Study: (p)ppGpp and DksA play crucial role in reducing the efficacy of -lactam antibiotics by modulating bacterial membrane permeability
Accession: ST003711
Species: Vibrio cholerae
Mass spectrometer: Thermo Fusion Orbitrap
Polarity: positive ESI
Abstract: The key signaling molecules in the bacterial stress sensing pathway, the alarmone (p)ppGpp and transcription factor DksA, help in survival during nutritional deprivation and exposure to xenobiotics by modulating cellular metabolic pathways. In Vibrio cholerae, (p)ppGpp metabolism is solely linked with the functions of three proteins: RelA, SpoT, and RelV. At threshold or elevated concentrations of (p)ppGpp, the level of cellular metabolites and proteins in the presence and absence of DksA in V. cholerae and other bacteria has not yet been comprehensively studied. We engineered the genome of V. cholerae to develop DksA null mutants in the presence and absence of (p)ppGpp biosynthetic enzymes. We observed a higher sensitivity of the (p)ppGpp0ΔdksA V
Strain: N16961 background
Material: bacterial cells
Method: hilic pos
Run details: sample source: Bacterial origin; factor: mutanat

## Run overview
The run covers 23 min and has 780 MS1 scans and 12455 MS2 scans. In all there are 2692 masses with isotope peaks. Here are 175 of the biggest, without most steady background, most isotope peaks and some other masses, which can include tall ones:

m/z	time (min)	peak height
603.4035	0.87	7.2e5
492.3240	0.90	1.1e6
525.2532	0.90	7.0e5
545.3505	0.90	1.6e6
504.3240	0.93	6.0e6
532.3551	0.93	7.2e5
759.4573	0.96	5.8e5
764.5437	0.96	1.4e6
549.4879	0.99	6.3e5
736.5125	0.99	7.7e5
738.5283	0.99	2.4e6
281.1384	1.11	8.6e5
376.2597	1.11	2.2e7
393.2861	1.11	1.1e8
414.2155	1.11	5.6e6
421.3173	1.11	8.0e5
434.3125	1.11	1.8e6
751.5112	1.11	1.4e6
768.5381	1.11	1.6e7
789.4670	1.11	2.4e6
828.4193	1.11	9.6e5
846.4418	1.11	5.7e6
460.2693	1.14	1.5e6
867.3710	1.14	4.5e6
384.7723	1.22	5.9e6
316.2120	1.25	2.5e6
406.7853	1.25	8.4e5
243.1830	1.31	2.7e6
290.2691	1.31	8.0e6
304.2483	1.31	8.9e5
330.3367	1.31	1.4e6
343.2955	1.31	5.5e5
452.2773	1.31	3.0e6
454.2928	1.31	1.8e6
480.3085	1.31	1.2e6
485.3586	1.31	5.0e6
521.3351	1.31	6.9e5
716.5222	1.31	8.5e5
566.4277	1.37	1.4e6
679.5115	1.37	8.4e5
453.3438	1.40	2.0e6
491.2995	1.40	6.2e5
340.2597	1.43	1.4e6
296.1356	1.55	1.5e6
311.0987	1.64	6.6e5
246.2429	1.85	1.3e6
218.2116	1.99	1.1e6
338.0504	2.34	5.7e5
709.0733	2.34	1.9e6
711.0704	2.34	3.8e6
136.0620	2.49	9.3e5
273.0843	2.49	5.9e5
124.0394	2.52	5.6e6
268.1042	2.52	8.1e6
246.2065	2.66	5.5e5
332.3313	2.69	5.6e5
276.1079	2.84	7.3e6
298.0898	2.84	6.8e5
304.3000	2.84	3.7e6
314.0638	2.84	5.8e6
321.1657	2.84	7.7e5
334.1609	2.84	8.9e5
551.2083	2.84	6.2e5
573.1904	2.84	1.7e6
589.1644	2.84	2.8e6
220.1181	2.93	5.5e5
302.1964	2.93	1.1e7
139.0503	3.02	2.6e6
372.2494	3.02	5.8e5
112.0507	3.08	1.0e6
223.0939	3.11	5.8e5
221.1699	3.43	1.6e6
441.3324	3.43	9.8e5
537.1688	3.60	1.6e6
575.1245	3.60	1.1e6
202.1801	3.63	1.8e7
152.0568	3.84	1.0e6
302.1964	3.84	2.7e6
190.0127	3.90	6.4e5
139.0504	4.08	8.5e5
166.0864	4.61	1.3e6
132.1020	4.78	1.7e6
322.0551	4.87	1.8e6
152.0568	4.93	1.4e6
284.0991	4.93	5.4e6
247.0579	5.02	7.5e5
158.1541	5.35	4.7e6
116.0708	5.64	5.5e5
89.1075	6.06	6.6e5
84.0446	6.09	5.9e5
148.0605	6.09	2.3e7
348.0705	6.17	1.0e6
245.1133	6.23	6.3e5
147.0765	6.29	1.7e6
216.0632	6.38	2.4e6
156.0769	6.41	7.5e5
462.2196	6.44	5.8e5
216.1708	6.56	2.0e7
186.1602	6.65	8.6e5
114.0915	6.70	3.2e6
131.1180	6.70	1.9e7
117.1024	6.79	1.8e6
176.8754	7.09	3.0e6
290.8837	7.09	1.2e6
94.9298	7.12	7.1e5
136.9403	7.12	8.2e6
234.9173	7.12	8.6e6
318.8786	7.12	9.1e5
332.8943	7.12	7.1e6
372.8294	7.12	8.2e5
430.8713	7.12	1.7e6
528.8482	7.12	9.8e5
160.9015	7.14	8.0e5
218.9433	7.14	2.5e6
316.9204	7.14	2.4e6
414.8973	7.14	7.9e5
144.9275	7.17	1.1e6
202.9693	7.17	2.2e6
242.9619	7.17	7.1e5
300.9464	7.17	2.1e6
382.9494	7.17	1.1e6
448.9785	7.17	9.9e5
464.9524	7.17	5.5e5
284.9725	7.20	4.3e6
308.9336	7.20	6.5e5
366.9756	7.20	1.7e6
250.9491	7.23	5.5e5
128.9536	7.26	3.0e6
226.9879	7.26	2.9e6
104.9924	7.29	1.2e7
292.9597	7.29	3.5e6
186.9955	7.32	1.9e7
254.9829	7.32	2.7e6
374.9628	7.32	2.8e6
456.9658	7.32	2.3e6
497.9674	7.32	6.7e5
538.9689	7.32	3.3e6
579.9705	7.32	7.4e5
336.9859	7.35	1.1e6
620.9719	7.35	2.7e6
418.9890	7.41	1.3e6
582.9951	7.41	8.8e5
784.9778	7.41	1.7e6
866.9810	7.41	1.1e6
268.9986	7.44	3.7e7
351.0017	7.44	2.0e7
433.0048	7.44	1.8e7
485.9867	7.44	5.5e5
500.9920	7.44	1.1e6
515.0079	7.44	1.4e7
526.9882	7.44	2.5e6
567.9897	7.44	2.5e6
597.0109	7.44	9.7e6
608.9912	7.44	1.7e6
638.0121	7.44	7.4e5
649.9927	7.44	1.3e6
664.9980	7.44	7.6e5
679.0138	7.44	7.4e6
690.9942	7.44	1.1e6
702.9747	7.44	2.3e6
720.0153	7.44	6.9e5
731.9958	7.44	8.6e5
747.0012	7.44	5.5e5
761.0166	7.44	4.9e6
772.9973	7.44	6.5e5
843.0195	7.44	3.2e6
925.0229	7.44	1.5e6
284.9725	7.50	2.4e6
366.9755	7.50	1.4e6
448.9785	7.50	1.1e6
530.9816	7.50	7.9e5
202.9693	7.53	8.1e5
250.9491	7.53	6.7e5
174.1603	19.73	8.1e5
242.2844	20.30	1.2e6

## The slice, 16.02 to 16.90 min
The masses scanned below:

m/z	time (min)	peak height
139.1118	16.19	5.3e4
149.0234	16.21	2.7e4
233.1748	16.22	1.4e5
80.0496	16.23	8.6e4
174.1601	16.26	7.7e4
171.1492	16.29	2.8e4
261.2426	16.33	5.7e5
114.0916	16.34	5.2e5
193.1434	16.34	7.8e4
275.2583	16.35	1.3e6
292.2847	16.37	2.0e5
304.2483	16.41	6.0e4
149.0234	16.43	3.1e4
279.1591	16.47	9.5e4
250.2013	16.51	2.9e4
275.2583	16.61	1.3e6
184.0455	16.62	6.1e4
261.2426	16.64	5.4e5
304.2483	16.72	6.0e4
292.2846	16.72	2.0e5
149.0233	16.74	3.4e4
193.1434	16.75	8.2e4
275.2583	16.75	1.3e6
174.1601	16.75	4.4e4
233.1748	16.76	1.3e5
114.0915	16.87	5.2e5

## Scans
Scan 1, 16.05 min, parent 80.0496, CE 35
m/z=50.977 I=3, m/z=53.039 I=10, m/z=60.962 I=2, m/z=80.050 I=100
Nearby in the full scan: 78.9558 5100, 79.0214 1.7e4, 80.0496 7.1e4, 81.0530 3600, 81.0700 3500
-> The ion is C5H6N+. (p = 1.00).
Fragment ions: 53.039 = C4H5+ (HCN lost); 80.050 = C5H6N+ precursor

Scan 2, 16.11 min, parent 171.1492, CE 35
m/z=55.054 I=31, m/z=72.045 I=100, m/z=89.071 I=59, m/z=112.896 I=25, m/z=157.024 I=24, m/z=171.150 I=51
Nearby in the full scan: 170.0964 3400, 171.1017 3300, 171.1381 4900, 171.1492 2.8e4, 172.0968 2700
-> C9H19N2O+; most likely C9H18N2O as [M+H]+. No structure assigned. (p = 0.95).
Fragment ions: 55.054 = C4H7+ (C5H12N2O lost); 72.045 = C3H6NO+ (C6H13N lost); 89.071 = C3H9N2O+ (C6H10 lost); 171.150 = C9H19N2O+ precursor
Possible structures for C9H18N2O [M+H]+ (probability): 3-Cyclohexyl-1,1-dimethylurea, CN(C)C(=O)NC1CCCCC1, p=0.25; none of these, p=0.75

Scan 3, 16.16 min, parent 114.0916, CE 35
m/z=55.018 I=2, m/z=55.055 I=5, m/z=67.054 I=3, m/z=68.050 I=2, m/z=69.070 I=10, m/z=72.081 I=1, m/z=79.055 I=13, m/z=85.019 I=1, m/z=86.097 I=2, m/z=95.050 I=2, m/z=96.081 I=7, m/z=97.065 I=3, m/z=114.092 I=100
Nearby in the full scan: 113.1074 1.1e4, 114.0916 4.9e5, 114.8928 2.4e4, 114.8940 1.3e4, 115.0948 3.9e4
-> The ion is C6H12NO+. (p = 1.00).
Fragment ions: 55.018 = C3H3O+ (C3H9N lost); 55.055 = C4H7+ (C2H5NO lost); 67.054 = C5H7+ (CH5NO lost); 68.050 = C4H6N+ (C2H6O lost); 69.070 = C5H9+ (CH3NO lost); 72.081 = C4H10N+ (C2H2O lost); 79.055 = C6H7+ (H2O + NH3 lost); 86.097 = C5H12N+ (CO lost); 96.081 = C6H10N+ (H2O lost); 97.065 = C6H9O+ (NH3 lost); 114.092 = C6H12NO+ precursor

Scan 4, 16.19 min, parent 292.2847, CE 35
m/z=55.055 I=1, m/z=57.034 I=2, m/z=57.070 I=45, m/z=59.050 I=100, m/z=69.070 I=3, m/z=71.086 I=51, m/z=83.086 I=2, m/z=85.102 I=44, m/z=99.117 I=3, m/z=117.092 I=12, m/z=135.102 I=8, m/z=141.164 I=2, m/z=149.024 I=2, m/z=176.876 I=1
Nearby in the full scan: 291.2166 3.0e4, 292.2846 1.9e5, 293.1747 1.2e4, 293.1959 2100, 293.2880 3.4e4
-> C16H38NO3+; most likely C16H34O3 as [M+NH4]+. No structure assigned. (p = 0.95).
Fragment ions: 57.070 = C4H9+; 59.050 = C3H7O+; 71.086 = C5H11+; 85.102 = C6H13+; 117.092 = C6H13O2+; 135.102 = C6H15O3+ (C10H23N lost)

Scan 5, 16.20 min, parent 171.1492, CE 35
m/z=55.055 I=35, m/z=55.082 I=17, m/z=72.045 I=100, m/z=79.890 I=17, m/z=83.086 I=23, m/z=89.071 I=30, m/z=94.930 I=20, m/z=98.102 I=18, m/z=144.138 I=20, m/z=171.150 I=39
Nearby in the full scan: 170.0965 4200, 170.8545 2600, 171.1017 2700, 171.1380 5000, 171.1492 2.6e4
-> C9H19N2O+; most likely C9H18N2O as [M+H]+. No structure assigned. (p = 0.94).
Fragment ions: 55.055 = C4H7+ (C5H12N2O lost); 72.045 = C3H6NO+ (C6H13N lost); 83.086 = C6H11+ (C3H8N2O lost); 89.071 = C3H9N2O+ (C6H10 lost); 144.138 = C8H18NO+ (HCN lost); 171.150 = C9H19N2O+ precursor
Possible structures for C9H18N2O [M+H]+ (probability): 3-Cyclohexyl-1,1-dimethylurea, CN(C)C(=O)NC1CCCCC1, p=0.25; none of these, p=0.75

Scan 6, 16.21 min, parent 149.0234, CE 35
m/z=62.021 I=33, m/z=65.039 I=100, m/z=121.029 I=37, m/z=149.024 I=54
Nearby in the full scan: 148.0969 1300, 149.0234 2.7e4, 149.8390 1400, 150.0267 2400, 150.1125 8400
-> The ion is C8H5O3+. (p = 1.00).
Fragment ions: 65.039 = C5H5+ (C3O3 lost); 121.029 = C7H5O2+ (CO lost); 149.024 = C8H5O3+ precursor

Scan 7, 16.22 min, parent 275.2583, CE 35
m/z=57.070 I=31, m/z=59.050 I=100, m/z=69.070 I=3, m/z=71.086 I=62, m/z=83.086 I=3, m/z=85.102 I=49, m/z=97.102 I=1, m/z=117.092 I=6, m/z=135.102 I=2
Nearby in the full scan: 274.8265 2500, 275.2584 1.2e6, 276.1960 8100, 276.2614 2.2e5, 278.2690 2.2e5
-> C16H35O3+; most likely C16H34O3 as [M+H]+. No structure assigned. (p = 0.99).
Fragment ions: 57.070 = C4H9+; 59.050 = C3H7O+; 71.086 = C5H11+; 85.102 = C6H13+ (C10H22O3 lost); 117.092 = C6H13O2+ (C10H22O lost)
Possible structures for C16H34O3 [M+H]+ (probability): 1-(1-decoxypropan-2-yloxy)propan-2-ol, CCCCCCCCCCOCC(C)OCC(C)O, p=0.11; CC(C)CCCC(C)CCOCC(C)OCC(C)O (in silico), p=0.08; none of these, p=0.81

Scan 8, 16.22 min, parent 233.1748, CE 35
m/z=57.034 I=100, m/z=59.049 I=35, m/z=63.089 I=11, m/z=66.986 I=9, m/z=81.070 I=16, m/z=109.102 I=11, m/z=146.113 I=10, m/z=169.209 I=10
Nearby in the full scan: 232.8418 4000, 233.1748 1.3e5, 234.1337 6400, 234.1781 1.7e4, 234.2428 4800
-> The ion is C12H25O4+. (p = 0.98).
Fragment ions: 57.034 = C3H5O+ (C9H20O3 lost); 59.049 = C3H7O+ (C9H18O3 lost); 81.070 = C6H9+; 109.102 = C8H13+
Possible structures (probability): C=CCOCC(C)OCC(C)OCC(C)O as [M+H]+, p=0.05; Tetrapropylene glycol, CC(O)COC(C)COC(C)COC(C)CO as [M+H-H2O]+, p=0.05; none of these, p=0.90

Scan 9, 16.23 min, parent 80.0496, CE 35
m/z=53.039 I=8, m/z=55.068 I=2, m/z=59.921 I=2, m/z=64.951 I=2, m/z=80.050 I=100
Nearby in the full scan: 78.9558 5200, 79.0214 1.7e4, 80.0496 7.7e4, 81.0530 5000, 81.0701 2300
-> The ion is C5H6N+. (p = 1.00).
Fragment ions: 53.039 = C4H5+ (HCN lost); 80.050 = C5H6N+ precursor

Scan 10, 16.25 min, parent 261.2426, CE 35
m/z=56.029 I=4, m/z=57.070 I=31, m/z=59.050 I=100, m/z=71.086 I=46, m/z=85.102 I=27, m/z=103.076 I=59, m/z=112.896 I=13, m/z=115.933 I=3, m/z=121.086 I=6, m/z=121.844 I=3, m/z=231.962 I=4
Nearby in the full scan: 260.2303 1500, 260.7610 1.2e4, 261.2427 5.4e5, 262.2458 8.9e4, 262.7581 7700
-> C15H33O3+; most likely C15H32O3 as [M+H]+. No structure assigned. (p = 0.97).
Fragment ions: 57.070 = C4H9+; 59.050 = C3H7O+; 71.086 = C5H11+ (C10H22O3 lost); 85.102 = C6H13+ (C9H20O3 lost); 103.076 = C5H11O2+ (C10H22O lost); 121.086 = C5H13O3+ (C10H20 lost)
Possible structures for C15H32O3 [M+H]+ (probability): 1-[2-(2-methoxyethoxy)ethoxy]decane, CCCCCCCCCCOCCOCCOC, p=0.45; none of these, p=0.55

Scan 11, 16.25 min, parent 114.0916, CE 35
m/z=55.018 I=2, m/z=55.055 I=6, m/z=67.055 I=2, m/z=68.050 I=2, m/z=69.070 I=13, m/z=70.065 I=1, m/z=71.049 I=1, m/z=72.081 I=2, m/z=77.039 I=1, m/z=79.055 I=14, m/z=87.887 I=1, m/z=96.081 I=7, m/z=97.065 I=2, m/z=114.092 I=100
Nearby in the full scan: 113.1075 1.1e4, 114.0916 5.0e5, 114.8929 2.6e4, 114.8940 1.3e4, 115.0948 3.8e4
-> The ion is C6H12NO+. (p = 1.00).
Fragment ions: 55.018 = C3H3O+ (C3H9N lost); 55.055 = C4H7+ (C2H5NO lost); 67.055 = C5H7+ (CH5NO lost); 68.050 = C4H6N+ (C2H6O lost); 69.070 = C5H9+ (CH3NO lost); 70.065 = C4H8N+ (C2H4O lost); 71.049 = C4H7O+ (C2H5N lost); 72.081 = C4H10N+ (C2H2O lost); 79.055 = C6H7+ (H2O + NH3 lost); 96.081 = C6H10N+ (H2O lost); 97.065 = C6H9O+ (NH3 lost); 114.092 = C6H12NO+ precursor

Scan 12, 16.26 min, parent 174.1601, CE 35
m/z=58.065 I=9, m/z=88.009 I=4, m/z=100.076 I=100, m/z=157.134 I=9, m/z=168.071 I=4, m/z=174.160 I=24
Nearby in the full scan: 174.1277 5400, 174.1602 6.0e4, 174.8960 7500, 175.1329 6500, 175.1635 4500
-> C8H20N3O+; most likely C8H19N3O as [M+H]+. No structure assigned. (p = 0.98).
Fragment ions: 58.065 = C3H8N+ (C5H12N2O lost); 100.076 = C5H10NO+ (C3H10N2 lost); 157.134 = C8H17N2O+ (NH3 lost); 174.160 = C8H20N3O+ precursor

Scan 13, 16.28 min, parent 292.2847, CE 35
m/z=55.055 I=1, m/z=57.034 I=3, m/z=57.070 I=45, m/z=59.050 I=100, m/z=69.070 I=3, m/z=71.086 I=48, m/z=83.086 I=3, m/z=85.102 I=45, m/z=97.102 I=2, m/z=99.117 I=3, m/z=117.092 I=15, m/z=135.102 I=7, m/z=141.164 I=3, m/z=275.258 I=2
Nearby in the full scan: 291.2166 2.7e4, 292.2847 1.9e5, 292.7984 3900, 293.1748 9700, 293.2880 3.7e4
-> C16H38NO3+; most likely C16H34O3 as [M+NH4]+. No structure assigned. (p = 0.95).
Fragment ions: 57.070 = C4H9+; 59.050 = C3H7O+; 71.086 = C5H11+; 85.102 = C6H13+; 117.092 = C6H13O2+; 135.102 = C6H15O3+ (C10H23N lost)

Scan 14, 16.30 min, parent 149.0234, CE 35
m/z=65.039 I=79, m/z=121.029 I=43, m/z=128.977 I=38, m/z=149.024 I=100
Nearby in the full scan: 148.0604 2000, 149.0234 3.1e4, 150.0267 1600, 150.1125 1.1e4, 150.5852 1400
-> The ion is C8H5O3+. (p = 1.00).
Fragment ions: 65.039 = C5H5+ (C3O3 lost); 121.029 = C7H5O2+ (CO lost); 149.024 = C8H5O3+ precursor

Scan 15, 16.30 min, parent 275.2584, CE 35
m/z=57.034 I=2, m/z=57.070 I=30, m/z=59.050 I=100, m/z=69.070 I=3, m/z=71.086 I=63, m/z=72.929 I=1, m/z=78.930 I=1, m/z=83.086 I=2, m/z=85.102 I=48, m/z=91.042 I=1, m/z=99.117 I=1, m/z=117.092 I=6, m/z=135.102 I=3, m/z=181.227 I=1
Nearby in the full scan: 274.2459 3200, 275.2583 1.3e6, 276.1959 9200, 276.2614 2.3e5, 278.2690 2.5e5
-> C16H35O3+; most likely C16H34O3 as [M+H]+. No structure assigned. (p = 0.99).
Fragment ions: 57.070 = C4H9+; 59.050 = C3H7O+; 71.086 = C5H11+; 85.102 = C6H13+ (C10H22O3 lost); 117.092 = C6H13O2+ (C10H22O lost)
Possible structures for C16H34O3 [M+H]+ (probability): 1-(1-decoxypropan-2-yloxy)propan-2-ol, CCCCCCCCCCOCC(C)OCC(C)O, p=0.11; CC(C)CCCC(C)CCOCC(C)OCC(C)O (in silico), p=0.08; none of these, p=0.81

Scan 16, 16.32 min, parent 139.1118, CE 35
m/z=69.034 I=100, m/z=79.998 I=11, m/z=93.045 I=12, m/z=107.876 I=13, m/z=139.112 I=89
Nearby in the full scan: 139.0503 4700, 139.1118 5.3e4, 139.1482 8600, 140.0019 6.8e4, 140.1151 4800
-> The ion is C9H15O+. (p = 1.00).
Fragment ions: 69.034 = C4H5O+ (C5H10 lost); 139.112 = C9H15O+ precursor
Possible structures for C9H14O [M+H]+ (probability): Isophorone, CC1=CC(=O)CC(C)(C)C1, p=0.37; none of these, p=0.63

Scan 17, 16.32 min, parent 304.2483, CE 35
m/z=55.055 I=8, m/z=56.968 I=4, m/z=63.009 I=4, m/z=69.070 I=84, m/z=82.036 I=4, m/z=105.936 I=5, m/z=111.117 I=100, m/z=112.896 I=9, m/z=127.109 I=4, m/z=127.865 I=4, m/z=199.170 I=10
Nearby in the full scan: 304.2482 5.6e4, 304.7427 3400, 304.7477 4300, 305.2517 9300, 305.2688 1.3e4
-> [M+NH4]+ of C16H30O4: 2,2,4-Trimethyl-1,3-pentadienol diisobutyrate, CC(C)C(=O)OCC(C)(C)C(OC(=O)C(C)C)C(C)C. (p = 0.90). Class: Carboxylic acids and derivatives.
Fragment ions: 55.055 = C4H7+; 69.070 = C5H9+; 111.117 = C8H15+ (C8H19NO4 lost); 199.170 = C12H23O2+ (C4H11NO2 lost)
Possible structures for C16H30O4 [M+NH4]+ (probability): 2,2,4-Trimethyl-1,3-pentadienol diisobutyrate, CC(C)C(=O)OCC(C)(C)C(OC(=O)C(C)C)C(C)C, p=0.90; none of these, p=0.10

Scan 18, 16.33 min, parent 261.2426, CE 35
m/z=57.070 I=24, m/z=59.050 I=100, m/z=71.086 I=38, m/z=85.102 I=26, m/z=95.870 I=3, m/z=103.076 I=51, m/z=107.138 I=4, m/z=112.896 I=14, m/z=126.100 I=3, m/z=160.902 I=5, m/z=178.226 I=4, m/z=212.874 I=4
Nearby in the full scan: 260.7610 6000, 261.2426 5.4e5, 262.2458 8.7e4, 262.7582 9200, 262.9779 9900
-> C15H33O3+; most likely C15H32O3 as [M+H]+. No structure assigned. (p = 0.97). Class: Organooxygen compounds.
Fragment ions: 57.070 = C4H9+; 59.050 = C3H7O+; 71.086 = C5H11+ (C10H22O3 lost); 85.102 = C6H13+ (C9H20O3 lost); 103.076 = C5H11O2+ (C10H22O lost)
Possible structures for C15H32O3 [M+H]+ (probability): 1-[2-(2-methoxyethoxy)ethoxy]decane, CCCCCCCCCCOCCOCCOC, p=0.45; none of these, p=0.55

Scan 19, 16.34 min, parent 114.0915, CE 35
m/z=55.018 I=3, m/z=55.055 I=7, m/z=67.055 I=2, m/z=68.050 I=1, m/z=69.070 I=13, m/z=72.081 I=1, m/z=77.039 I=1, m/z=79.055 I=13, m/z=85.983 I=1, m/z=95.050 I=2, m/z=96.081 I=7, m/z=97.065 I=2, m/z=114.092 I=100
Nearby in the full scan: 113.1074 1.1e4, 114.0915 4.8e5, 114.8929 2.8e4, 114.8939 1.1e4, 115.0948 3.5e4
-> The ion is C6H12NO+. (p = 1.00).
Fragment ions: 55.018 = C3H3O+ (C3H9N lost); 55.055 = C4H7+ (C2H5NO lost); 67.055 = C5H7+ (CH5NO lost); 68.050 = C4H6N+ (C2H6O lost); 69.070 = C5H9+ (CH3NO lost); 72.081 = C4H10N+ (C2H2O lost); 79.055 = C6H7+ (H2O + NH3 lost); 96.081 = C6H10N+ (H2O lost); 97.065 = C6H9O+ (NH3 lost); 114.092 = C6H12NO+ precursor

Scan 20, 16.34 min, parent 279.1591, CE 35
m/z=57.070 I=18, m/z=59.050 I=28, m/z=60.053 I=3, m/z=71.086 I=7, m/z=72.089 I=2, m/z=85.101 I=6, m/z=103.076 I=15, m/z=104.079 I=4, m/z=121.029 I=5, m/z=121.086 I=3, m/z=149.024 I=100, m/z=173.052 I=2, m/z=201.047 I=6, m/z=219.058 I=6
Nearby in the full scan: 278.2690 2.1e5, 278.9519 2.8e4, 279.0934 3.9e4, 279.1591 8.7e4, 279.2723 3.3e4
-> The ion is C16H23O4+. (p = 1.00). Class: Benzene and substituted derivatives.
Fragment ions: 57.070 = C4H9+; 59.050 = C3H7O+; 71.086 = C5H11+; 85.101 = C6H13+ (C10H10O4 lost); 103.076 = C5H11O2+ (C11H12O2 lost); 121.029 = C7H5O2+ (C9H18O2 lost); 149.024 = C8H5O3+ (C8H18O lost)

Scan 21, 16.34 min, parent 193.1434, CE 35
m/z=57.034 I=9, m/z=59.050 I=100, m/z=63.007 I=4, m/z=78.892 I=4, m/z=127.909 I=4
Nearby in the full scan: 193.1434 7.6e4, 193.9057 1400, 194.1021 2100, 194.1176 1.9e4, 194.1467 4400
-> The ion is C9H21O4+. (p = 0.93).
Fragment ions: 57.034 = C3H5O+; 59.050 = C3H7O+ (C6H14O3 lost)
Possible structures for C9H20O4 [M+H]+ (probability): 2-[2-(2-hydroxypropoxy)propoxy]propan-1-ol, CC(O)COC(C)COC(C)CO, p=0.28; CC(CO)OCCCOCCCO (in silico), p=0.04; CCOCCC(OCC)OCCO (in silico), p=0.03; none of these, p=0.65

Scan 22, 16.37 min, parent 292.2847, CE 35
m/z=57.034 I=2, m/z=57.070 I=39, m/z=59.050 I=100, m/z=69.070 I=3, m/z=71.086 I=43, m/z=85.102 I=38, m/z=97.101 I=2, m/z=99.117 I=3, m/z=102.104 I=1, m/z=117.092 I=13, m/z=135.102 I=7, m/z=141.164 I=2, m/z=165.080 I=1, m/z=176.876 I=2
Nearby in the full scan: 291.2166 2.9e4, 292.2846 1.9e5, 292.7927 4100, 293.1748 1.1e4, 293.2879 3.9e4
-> C16H38NO3+; most likely C16H34O3 as [M+NH4]+. No structure assigned. (p = 0.95).
Fragment ions: 57.070 = C4H9+; 59.050 = C3H7O+; 71.086 = C5H11+; 85.102 = C6H13+; 117.092 = C6H13O2+; 135.102 = C6H15O3+ (C10H23N lost)

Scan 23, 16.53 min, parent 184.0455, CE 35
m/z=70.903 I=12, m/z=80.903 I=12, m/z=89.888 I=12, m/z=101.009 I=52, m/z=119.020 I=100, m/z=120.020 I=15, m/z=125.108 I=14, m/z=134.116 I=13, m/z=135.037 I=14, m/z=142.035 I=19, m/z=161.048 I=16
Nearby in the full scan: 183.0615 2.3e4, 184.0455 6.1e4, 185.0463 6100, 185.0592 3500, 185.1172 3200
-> Reads as magnesium adduct ion (MgC6H10NO4+). (p = 0.57)

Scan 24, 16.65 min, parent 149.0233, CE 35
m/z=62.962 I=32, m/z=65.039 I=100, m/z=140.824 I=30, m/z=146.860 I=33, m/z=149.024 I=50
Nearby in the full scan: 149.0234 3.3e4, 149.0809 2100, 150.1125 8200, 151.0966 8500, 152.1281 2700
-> The ion is C8H5O3+. Possibly formed in the source. (p = 0.95).
Fragment ions: 65.039 = C5H5+ (C3O3 lost); 149.024 = C8H5O3+ precursor

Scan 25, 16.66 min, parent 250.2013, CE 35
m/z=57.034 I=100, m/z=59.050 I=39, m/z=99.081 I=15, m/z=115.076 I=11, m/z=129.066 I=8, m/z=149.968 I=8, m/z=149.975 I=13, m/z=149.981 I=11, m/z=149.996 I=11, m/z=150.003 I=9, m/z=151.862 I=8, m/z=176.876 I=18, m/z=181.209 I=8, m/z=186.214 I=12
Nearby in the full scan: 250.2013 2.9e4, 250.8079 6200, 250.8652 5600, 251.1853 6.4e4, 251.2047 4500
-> The ion is C12H28NO4+. This ion alone may not settle the call. (p = 0.98).
Fragment ions: 57.034 = C3H5O+; 59.050 = C3H7O+ (C9H21NO3 lost); 99.081 = C6H11O+; 115.076 = C6H11O2+

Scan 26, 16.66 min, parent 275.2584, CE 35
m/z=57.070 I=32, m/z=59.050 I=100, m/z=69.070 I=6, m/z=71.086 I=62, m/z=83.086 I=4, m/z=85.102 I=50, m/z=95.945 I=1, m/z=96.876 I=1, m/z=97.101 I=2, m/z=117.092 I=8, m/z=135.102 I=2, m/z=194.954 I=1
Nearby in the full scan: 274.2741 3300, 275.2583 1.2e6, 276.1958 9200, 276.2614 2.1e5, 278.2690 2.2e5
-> C16H35O3+; most likely C16H34O3 as [M+H]+. No structure assigned. (p = 0.99).
Fragment ions: 57.070 = C4H9+; 59.050 = C3H7O+; 69.070 = C5H9+; 71.086 = C5H11+; 83.086 = C6H11+; 85.102 = C6H13+ (C10H22O3 lost); 117.092 = C6H13O2+ (C10H22O lost)
Possible structures for C16H34O3 [M+H]+ (probability): 1-(1-decoxypropan-2-yloxy)propan-2-ol, CCCCCCCCCCOCC(C)OCC(C)O, p=0.11; CC(C)CCCC(C)CCOCC(C)OCC(C)O (in silico), p=0.08; none of these, p=0.81

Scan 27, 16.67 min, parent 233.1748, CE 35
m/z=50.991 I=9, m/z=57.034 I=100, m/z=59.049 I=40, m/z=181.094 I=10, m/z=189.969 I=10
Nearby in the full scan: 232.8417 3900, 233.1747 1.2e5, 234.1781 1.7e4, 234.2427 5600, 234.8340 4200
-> The ion is C12H25O4+. (p = 0.92).
Fragment ions: 57.034 = C3H5O+ (C9H20O3 lost); 59.049 = C3H7O+ (C9H18O3 lost)
Possible structures (probability): Tetrapropylene glycol, CC(O)COC(C)COC(C)COC(C)CO as [M+H-H2O]+, p=0.15; 3-[3-(3-prop-2-enoxypropoxy)propoxy]propan-1-ol, C=CCOCCCOCCCOCCCO as [M+H]+, p=0.07; none of these, p=0.78

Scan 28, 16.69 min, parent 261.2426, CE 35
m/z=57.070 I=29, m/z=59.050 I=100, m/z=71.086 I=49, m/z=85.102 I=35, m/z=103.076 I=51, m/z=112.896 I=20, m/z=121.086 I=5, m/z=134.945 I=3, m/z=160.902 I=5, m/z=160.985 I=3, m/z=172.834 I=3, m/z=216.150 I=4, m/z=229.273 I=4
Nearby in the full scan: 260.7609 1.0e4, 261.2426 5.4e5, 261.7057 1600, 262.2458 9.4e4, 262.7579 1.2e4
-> C15H33O3+; most likely C15H32O3 as [M+H]+. No structure assigned. (p = 0.97). Class: Organooxygen compounds.
Fragment ions: 57.070 = C4H9+; 59.050 = C3H7O+; 71.086 = C5H11+ (C10H22O3 lost); 85.102 = C6H13+ (C9H20O3 lost); 103.076 = C5H11O2+ (C10H22O lost); 121.086 = C5H13O3+ (C10H20 lost)
Possible structures for C15H32O3 [M+H]+ (probability): 1-[2-(2-methoxyethoxy)ethoxy]decane, CCCCCCCCCCOCCOCCOC, p=0.45; none of these, p=0.55

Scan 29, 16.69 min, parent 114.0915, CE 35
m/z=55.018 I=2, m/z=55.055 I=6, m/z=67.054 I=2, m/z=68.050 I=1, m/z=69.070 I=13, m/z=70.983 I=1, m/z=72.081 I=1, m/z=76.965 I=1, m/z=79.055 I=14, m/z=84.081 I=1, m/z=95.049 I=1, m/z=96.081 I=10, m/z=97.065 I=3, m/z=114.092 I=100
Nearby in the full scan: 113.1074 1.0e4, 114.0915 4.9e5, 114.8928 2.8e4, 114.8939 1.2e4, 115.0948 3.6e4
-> The ion is C6H12NO+. (p = 1.00).
Fragment ions: 55.018 = C3H3O+ (C3H9N lost); 55.055 = C4H7+ (C2H5NO lost); 67.054 = C5H7+ (CH5NO lost); 68.050 = C4H6N+ (C2H6O lost); 69.070 = C5H9+ (CH3NO lost); 72.081 = C4H10N+ (C2H2O lost); 79.055 = C6H7+ (H2O + NH3 lost); 84.081 = C5H10N+ (CH2O lost); 96.081 = C6H10N+ (H2O lost); 97.065 = C6H9O+ (NH3 lost); 114.092 = C6H12NO+ precursor

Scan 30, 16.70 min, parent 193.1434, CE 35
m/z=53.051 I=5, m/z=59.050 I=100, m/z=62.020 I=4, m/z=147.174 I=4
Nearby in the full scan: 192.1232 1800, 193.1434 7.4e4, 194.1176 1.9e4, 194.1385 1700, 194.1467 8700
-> The ion is C9H21O4+. (p = 0.93).
Fragment ions: 59.050 = C3H7O+ (C6H14O3 lost)

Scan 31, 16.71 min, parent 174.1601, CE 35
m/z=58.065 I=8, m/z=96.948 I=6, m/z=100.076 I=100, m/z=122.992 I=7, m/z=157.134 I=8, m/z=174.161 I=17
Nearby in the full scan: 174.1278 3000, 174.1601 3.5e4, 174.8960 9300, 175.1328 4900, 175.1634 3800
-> C8H20N3O+; most likely C8H19N3O as [M+H]+. No structure assigned. (p = 0.84). Class: Carboxylic acids and derivatives.
Fragment ions: 58.065 = C3H8N+ (C5H12N2O lost); 100.076 = C5H10NO+ (C3H10N2 lost); 157.134 = C8H17N2O+ (NH3 lost); 174.161 = C8H20N3O+ precursor
Possible structures for C8H19N3O [M+H]+ (probability): N-[3-(3-aminopropylamino)propyl]acetamide, CC(=O)NCCCNCCCN, p=0.24; CC(=O)NCCCCNCCN (in silico), p=0.10; 5-(3-aminopropylamino)pentanamide, NCCCNCCCCC(N)=O, p=0.07; none of these, p=0.59

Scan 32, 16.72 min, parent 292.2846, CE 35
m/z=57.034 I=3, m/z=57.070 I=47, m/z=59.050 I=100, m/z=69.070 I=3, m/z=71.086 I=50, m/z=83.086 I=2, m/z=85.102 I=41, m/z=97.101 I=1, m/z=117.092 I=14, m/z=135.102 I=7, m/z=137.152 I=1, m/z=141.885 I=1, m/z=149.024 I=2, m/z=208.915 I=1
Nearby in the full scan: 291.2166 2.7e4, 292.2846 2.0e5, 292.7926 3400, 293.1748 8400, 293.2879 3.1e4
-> C16H38NO3+; most likely C16H34O3 as [M+NH4]+. No structure assigned. (p = 0.95).
Fragment ions: 57.070 = C4H9+; 59.050 = C3H7O+; 71.086 = C5H11+; 85.102 = C6H13+; 117.092 = C6H13O2+; 135.102 = C6H15O3+ (C10H23N lost)

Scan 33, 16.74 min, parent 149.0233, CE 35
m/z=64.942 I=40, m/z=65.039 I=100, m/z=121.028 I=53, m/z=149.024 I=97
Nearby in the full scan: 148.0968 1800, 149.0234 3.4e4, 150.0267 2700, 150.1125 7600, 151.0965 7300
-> The ion is C8H5O3+. (p = 1.00).
Fragment ions: 65.039 = C5H5+ (C3O3 lost); 121.028 = C7H5O2+ (CO lost); 149.024 = C8H5O3+ precursor

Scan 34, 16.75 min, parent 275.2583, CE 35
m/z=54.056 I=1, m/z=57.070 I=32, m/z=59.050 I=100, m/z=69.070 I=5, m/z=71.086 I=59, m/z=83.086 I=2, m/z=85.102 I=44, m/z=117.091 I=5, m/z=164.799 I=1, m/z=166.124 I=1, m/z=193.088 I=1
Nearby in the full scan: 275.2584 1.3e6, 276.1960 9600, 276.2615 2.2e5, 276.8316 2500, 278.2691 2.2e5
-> C16H35O3+; most likely C16H34O3 as [M+H]+. No structure assigned. (p = 0.99).
Fragment ions: 57.070 = C4H9+; 59.050 = C3H7O+; 69.070 = C5H9+; 71.086 = C5H11+; 85.102 = C6H13+ (C10H22O3 lost); 117.091 = C6H13O2+ (C10H22O lost)
Possible structures for C16H34O3 [M+H]+ (probability): 1-(1-decoxypropan-2-yloxy)propan-2-ol, CCCCCCCCCCOCC(C)OCC(C)O, p=0.11; CC(C)CCCC(C)CCOCC(C)OCC(C)O (in silico), p=0.08; none of these, p=0.81

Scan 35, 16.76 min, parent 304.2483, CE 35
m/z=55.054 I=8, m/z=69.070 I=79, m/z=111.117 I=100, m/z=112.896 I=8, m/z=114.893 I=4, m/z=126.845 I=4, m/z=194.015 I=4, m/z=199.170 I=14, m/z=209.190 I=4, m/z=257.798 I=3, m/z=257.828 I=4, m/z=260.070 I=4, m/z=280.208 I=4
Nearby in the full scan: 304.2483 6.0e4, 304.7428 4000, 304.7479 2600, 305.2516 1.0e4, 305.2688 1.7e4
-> [M+NH4]+ of C16H30O4: 2,2,4-Trimethyl-1,3-pentadienol diisobutyrate, CC(C)C(=O)OCC(C)(C)C(OC(=O)C(C)C)C(C)C. (p = 0.90).
Fragment ions: 55.054 = C4H7+; 69.070 = C5H9+; 111.117 = C8H15+ (C8H19NO4 lost); 199.170 = C12H23O2+ (C4H11NO2 lost)
Possible structures for C16H30O4 [M+NH4]+ (probability): 2,2,4-Trimethyl-1,3-pentadienol diisobutyrate, CC(C)C(=O)OCC(C)(C)C(OC(=O)C(C)C)C(C)C, p=0.90; none of these, p=0.10

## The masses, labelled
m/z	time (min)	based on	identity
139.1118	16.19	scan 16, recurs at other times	C9H15O+ (perhaps background, or a peak's tail)
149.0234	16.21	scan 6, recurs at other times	C8H5O3+ (perhaps background, or a peak's tail)
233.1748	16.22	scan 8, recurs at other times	C12H25O4+ (perhaps background, or a peak's tail)
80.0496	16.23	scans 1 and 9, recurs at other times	C5H6N+ (perhaps background, or a peak's tail)
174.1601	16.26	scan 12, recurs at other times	probably C8H19N3O [M+H]+ (perhaps background, or a peak's tail)
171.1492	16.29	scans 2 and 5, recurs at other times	probably C9H18N2O [M+H]+ (perhaps background, or a peak's tail)
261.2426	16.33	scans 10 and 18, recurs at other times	probably C15H32O3 [M+H]+ (perhaps background, or a peak's tail)
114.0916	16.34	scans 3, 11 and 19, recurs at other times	C6H12NO+ (perhaps background, or a peak's tail)
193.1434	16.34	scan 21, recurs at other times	C9H21O4+ (perhaps background, or a peak's tail)
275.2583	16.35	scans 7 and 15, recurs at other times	probably C16H34O3 [M+H]+ (perhaps background, or a peak's tail)
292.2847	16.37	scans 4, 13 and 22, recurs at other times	probably C16H34O3 [M+NH4]+ (perhaps background, or a peak's tail)
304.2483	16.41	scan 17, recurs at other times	2,2,4-Trimethyl-1,3-pentadienol diisobutyrate, C16H30O4 [M+NH4]+, usually a lab contaminant (perhaps background, or a peak's tail)
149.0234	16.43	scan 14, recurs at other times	C8H5O3+ (perhaps background, or a peak's tail)
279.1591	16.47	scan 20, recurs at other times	C16H23O4+ (perhaps background, or a peak's tail)
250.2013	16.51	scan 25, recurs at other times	probably C12H28NO4+ (perhaps background, or a peak's tail)
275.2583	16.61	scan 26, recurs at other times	probably C16H34O3 [M+H]+ (perhaps background, or a peak's tail)
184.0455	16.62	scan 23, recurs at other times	probably a magnesium adduct ion (perhaps background, or a peak's tail)
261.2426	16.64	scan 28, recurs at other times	probably C15H32O3 [M+H]+ (perhaps background, or a peak's tail)
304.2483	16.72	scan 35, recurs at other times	2,2,4-Trimethyl-1,3-pentadienol diisobutyrate, C16H30O4 [M+NH4]+, usually a lab contaminant (perhaps background, or a peak's tail)
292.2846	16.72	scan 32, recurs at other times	probably C16H34O3 [M+NH4]+ (perhaps background, or a peak's tail)
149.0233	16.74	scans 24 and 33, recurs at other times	C8H5O3+ (perhaps background, or a peak's tail)
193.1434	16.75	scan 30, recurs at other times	C9H21O4+ (perhaps background, or a peak's tail)
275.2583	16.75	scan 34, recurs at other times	probably C16H34O3 [M+H]+ (perhaps background, or a peak's tail)
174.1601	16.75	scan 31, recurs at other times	probably C8H19N3O [M+H]+ (perhaps background, or a peak's tail)
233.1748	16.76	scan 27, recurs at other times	C12H25O4+ (perhaps background, or a peak's tail)
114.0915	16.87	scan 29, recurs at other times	C6H12NO+ (perhaps background, or a peak's tail)